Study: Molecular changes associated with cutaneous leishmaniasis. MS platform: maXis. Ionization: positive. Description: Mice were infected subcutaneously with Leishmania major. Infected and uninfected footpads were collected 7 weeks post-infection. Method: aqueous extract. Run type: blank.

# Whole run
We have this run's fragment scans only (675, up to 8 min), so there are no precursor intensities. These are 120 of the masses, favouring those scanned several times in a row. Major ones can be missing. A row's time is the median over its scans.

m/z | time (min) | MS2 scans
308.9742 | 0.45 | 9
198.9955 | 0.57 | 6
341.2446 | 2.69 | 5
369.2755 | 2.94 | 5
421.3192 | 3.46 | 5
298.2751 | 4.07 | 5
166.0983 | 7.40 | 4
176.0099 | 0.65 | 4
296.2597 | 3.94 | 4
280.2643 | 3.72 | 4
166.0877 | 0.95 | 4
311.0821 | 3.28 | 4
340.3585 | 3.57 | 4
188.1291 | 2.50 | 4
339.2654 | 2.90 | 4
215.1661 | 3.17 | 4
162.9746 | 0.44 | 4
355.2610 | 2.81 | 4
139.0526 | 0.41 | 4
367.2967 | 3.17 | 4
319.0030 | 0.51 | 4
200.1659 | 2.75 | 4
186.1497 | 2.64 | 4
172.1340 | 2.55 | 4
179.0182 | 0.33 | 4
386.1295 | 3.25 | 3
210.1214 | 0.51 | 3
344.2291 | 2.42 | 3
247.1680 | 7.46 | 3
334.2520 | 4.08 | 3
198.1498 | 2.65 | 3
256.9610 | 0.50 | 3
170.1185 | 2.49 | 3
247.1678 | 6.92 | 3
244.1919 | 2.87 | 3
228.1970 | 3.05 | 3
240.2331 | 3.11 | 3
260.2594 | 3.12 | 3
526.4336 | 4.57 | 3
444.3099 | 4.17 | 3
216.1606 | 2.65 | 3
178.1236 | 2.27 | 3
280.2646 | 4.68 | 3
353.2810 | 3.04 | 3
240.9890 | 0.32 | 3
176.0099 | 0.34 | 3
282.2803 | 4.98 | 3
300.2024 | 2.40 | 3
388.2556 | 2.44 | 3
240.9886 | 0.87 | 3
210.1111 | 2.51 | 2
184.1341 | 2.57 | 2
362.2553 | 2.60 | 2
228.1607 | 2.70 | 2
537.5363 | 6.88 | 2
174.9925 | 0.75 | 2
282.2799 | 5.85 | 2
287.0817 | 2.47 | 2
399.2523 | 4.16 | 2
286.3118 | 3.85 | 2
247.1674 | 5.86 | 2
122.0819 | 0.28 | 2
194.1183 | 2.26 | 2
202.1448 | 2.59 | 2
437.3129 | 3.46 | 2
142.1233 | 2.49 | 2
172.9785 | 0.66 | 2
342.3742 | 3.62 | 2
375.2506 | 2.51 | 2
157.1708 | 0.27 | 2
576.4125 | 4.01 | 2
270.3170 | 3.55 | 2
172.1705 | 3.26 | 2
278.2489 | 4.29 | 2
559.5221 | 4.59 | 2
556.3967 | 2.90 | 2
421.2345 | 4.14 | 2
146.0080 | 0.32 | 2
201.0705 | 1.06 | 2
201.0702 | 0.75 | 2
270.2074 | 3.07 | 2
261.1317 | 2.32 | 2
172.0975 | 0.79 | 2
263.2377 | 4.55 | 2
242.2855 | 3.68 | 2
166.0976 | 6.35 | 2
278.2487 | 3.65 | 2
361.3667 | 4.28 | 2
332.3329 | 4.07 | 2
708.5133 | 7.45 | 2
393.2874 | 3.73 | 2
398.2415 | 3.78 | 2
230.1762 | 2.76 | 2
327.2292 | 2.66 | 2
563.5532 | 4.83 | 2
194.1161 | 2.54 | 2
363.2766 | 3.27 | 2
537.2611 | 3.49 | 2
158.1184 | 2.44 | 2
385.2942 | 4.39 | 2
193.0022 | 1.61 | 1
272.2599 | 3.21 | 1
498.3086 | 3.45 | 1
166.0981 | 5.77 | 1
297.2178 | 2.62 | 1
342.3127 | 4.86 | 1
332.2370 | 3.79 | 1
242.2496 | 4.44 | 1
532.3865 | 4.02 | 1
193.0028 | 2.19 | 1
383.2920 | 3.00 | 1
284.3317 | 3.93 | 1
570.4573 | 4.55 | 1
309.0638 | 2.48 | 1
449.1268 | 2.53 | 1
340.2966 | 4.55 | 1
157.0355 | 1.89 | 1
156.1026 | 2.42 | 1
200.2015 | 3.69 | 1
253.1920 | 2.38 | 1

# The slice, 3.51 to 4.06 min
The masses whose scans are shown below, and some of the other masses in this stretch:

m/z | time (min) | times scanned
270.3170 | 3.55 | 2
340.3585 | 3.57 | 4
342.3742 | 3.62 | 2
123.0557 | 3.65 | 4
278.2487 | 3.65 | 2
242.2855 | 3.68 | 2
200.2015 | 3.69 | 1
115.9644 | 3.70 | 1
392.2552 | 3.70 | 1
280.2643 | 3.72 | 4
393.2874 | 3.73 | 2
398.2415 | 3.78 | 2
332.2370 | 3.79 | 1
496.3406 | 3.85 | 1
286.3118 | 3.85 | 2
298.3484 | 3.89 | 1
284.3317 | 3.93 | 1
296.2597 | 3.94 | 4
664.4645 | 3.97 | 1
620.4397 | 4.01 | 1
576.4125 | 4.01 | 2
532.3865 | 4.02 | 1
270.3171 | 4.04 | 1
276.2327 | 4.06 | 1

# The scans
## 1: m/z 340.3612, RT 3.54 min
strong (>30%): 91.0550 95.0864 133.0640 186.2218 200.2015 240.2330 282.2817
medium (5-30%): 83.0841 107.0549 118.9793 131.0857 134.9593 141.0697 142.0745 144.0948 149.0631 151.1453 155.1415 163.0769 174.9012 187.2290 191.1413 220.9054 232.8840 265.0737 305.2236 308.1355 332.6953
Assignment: Candidate ion formulas, none certain: C22H46NO+, score 0.28. Fragments with one fitting formula: 95.0864 C7H11+, 83.0841 C6H11+.

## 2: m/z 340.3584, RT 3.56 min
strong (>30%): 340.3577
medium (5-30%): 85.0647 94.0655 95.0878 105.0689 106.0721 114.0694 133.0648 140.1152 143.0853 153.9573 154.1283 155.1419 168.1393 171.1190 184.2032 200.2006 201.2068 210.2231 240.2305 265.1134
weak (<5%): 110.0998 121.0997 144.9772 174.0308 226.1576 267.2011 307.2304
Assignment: Candidate ion formulas, none certain: C22H46NO+, score 0.66. Top candidate: [M+H]+ of C22H45NO. Assuming C22H46NO+: assigned product ions: 240.2305 C15H30NO+, 210.2231 C14H28N+, 200.2006 C12H26NO+, 155.1419 C10H19O+, 121.0997 C9H13+, 85.0647 C5H9O+.

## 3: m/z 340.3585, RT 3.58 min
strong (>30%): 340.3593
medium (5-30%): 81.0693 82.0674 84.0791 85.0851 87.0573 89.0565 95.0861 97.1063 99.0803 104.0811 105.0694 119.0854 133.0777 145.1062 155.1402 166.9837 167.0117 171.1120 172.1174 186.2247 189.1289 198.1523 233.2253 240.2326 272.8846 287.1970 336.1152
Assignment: Fragments with one fitting formula: 104.0811 C3H10N3O+, 87.0573 C3H7N2O+, 84.0791 C5H10N+.

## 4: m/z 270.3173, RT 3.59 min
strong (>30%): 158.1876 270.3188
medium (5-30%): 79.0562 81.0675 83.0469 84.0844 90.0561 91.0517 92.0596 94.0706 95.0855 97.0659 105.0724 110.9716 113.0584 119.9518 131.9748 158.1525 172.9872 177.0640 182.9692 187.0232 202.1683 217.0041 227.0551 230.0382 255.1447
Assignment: Best ion formula, uncertain: C18H40N+. A better scan would help confirm this. Much of the strong signal is not assigned to this ion.

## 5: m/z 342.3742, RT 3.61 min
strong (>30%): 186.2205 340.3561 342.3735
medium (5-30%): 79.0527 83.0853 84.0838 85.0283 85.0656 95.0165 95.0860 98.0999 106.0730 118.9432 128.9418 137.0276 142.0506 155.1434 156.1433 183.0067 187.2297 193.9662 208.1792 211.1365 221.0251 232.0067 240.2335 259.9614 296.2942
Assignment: Best ion formula, uncertain: C22H48NO+. This spectrum alone may not be enough to confirm it.

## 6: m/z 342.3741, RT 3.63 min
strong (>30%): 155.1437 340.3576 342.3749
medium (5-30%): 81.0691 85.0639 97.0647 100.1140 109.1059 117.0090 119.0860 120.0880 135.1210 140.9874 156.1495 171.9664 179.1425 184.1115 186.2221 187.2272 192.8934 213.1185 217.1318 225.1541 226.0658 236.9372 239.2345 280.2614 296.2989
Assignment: Candidate ion formulas, none certain: C22H48NO+, score 0.53. Top candidate: [M+H]+ of C22H47NO. Assuming C22H48NO+: assigned product ions: 186.2221 C12H28N+, 155.1437 C10H19O+.

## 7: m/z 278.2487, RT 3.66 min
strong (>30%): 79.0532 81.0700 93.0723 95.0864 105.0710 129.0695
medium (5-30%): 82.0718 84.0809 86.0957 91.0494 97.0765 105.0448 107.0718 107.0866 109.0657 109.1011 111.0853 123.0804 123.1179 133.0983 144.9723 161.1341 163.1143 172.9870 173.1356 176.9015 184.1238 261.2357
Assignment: Fragment formulas: 95.0864 C7H11+, 81.0700 C6H9+. Best ion formula, uncertain: C18H32NO+. Confidence 0.59.

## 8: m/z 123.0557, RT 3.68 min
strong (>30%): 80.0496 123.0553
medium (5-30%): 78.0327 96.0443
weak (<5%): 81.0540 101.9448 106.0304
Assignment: Fragment formulas: 106.0304 C6H4NO+, 96.0443 C5H6NO+, 80.0496 C5H6N+, 78.0327 C5H4N+. Likely Nicotinamide, NC(=O)c1cccnc1 (C6H6N2O, [M+H]+). Confidence 0.90. Class: Pyridines and derivatives.
Possible structures for C6H6N2O [M+H]+ (probability):
  0.90 Nicotinamide, NC(=O)c1cccnc1
  0.10 other

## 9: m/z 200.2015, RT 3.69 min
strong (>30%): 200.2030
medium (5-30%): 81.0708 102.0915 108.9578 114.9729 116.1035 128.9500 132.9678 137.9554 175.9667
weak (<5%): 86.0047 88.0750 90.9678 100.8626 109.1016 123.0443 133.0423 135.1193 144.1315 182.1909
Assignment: Peaks explained: 182.1909 C12H24N+, 109.1016 C8H13+, 102.0915 C5H12NO+, 88.0750 C4H10NO+, 81.0708 C6H9+. C12H26NO+; most likely C12H25NO as [M+H]+. No structure assigned.

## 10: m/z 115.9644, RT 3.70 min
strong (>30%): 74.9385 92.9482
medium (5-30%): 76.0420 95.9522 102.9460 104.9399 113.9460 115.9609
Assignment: Likely inorganic or metal-containing ion. Confidence 0.80.

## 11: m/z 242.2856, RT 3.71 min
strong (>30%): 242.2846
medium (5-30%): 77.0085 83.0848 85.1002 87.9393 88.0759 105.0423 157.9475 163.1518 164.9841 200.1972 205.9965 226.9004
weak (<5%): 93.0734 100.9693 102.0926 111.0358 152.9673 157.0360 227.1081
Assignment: Fragment formulas: 85.1002 C6H13+, 83.0848 C6H11+. Best ion formula, uncertain: C16H36N+.

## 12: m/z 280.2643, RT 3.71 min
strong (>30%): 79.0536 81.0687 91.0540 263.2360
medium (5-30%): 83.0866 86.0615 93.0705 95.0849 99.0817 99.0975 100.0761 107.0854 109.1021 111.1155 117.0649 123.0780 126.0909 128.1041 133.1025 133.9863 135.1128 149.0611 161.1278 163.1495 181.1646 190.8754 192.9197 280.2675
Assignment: Fragment formulas: 263.2360 C18H31O+, 95.0849 C7H11+, 93.0705 C7H9+, 91.0540 C7H7+, 81.0687 C6H9+, 79.0536 C6H7+. Likely the lipid FA 18:2 amide (C18H33NO, [M+H]+). Confidence 0.82.

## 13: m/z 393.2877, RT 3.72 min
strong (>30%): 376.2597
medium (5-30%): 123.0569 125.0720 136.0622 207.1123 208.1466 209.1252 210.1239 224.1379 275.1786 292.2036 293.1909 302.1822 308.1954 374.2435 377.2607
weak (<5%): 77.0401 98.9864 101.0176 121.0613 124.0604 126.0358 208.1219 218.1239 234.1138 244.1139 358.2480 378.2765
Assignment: [M+NH4]+ of C21H33N3O3; best candidate, uncertain: CC(C)(C)C(=O)Nc1cc(NC(=O)C(C)(C)C)cc(NC(=O)C(C)(C)C)c1. Confidence 0.61. Class: Benzene and substituted derivatives. A better scan would help confirm this.
Possible structures for C21H33N3O3 [M+NH4]+ (probability):
  0.61 CC(C)(C)C(=O)Nc1cc(NC(=O)C(C)(C)C)cc(NC(=O)C(C)(C)C)c1
  0.04 N-[3,5-bis(2-methylbutanoylamino)phenyl]-2-methylbutanamide, CCC(C)C(=O)Nc1cc(NC(=O)C(C)CC)cc(NC(=O)C(C)CC)c1
  0.35 other

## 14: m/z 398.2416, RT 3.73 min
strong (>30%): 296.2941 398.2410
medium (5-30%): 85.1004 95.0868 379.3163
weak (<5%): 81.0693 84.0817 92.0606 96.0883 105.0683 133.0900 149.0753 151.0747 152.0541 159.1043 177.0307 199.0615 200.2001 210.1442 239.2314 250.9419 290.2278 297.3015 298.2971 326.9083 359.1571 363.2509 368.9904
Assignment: Elutes with scan 13, and the two masses fit one molecule, C21H33N3O3, as [M+NH4]+ there and [M+Na]+ here. The ion is then C21H33N3NaO3+.

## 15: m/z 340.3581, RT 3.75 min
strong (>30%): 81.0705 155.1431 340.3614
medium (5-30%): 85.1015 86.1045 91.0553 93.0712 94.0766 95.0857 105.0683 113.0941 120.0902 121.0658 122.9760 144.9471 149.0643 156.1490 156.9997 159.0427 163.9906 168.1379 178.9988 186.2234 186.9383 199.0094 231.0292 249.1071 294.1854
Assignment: Assigned ions: 155.1431 C10H19O+, 81.0705 C6H9+. Best ion formula, uncertain: C22H46NO+. Confidence 0.60.

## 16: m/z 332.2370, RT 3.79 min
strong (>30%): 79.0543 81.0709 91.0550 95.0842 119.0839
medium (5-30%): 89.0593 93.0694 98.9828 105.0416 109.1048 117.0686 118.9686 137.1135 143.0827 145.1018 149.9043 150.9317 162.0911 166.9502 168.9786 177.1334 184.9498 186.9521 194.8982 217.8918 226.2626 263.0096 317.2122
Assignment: Fragments with one fitting formula: 89.0593 C4H9O2+, 81.0709 C6H9+.

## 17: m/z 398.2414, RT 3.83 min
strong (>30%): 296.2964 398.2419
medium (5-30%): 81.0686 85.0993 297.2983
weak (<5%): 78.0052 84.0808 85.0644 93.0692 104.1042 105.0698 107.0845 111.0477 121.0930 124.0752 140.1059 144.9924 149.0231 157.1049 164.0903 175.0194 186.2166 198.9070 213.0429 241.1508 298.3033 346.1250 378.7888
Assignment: Elutes with scan 13, and together they fit one molecule, C21H33N3O3, as [M+NH4]+ there and [M+Na]+ here. That would make the ion C21H33N3NaO3+.

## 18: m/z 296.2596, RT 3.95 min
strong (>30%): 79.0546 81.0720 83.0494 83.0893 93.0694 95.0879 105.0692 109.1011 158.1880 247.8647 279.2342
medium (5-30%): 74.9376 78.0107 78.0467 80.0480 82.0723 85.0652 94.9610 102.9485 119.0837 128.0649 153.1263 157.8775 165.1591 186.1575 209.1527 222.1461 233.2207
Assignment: Assigned product ions: 109.1011 C8H13+, 79.0546 C6H7+. Ion formula C18H34NO2+; adduct and structure open. Much of the strong signal is not assigned to this ion.

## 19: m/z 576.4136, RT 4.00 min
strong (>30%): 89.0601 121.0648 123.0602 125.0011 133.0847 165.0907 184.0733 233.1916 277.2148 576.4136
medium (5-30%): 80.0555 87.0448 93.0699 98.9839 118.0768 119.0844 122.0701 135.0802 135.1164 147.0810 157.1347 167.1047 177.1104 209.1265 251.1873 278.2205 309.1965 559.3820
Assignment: Fragments with one fitting formula: 89.0601 C4H9O2+, 87.0448 C4H7O2+.

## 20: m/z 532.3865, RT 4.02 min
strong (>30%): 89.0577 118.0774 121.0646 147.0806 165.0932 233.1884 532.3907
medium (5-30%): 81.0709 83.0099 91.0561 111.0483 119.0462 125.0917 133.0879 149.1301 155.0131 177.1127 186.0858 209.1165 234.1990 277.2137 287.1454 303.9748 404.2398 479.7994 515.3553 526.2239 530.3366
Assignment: Fragments with one fitting formula: 81.0709 C6H9+.

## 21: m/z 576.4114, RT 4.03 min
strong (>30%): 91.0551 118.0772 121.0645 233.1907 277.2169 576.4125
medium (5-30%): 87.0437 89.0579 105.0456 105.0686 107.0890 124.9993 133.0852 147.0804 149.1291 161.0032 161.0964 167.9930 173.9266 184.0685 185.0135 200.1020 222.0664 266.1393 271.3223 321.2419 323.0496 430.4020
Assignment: Best ion formula, uncertain: C30H58NO9+. A better scan would help confirm this. Confidence 0.79.
Possible structures for C30H54O9 [M+NH4]+ (probability):
  0.28 CCCCCCCCc1ccc(OCCOCCOCCOCCOCCOCCOCCOCCO)cc1
  0.03 CCCCCCCCOCCOCCOCCOCCOCCOCCOCCOCCOc1ccccc1
  0.69 other

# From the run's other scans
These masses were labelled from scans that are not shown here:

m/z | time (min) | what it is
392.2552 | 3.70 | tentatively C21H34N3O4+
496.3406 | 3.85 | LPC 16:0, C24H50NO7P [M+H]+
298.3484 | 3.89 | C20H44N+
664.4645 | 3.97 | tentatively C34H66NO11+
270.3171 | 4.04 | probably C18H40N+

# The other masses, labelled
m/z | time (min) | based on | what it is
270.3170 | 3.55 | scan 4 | tentatively C18H40N+ (the spectrum may be mixed)
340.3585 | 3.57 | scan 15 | tentatively C22H46NO+
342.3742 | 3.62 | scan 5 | tentatively C22H48NO+
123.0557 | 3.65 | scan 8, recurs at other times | likely Nicotinamide, C6H6N2O [M+H]+ (perhaps background, or a peak's tail)
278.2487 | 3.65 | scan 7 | tentatively C18H32NO+
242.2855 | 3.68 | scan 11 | tentatively C16H36N+
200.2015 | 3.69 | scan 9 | probably C12H25NO [M+H]+
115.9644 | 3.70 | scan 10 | probably an inorganic or metal-containing ion
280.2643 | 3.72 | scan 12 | likely FA 18:2 amide, C18H33NO [M+H]+
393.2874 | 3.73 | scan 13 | tentatively CC(C)(C)C(=O)Nc1cc(NC(=O)C(C)(C)C)cc(NC(=O)C(C)(C)C)c1, C21H33N3O3 [M+NH4]+, usually a lab contaminant
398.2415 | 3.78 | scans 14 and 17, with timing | probably [M+Na]+ of the molecule that gives 393.2874 (C21H33N3O3), usually a lab contaminant
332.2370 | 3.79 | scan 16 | not assigned
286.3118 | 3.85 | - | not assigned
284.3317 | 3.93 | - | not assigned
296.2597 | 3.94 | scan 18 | probably C18H34NO2+ (the spectrum may be mixed)
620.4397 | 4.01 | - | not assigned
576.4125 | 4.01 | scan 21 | tentatively C30H58NO9+
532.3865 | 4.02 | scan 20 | not assigned
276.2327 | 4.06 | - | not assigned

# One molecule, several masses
- At 3.73 min, 2 masses probably come from one molecule, tentatively CC(C)(C)C(=O)Nc1cc(NC(=O)C(C)(C)C)cc(NC(=O)C(C)(C)C)c1 (C21H33N3O3), usually a lab contaminant: 393.2874 [M+NH4]+ and 398.2415 [M+Na]+.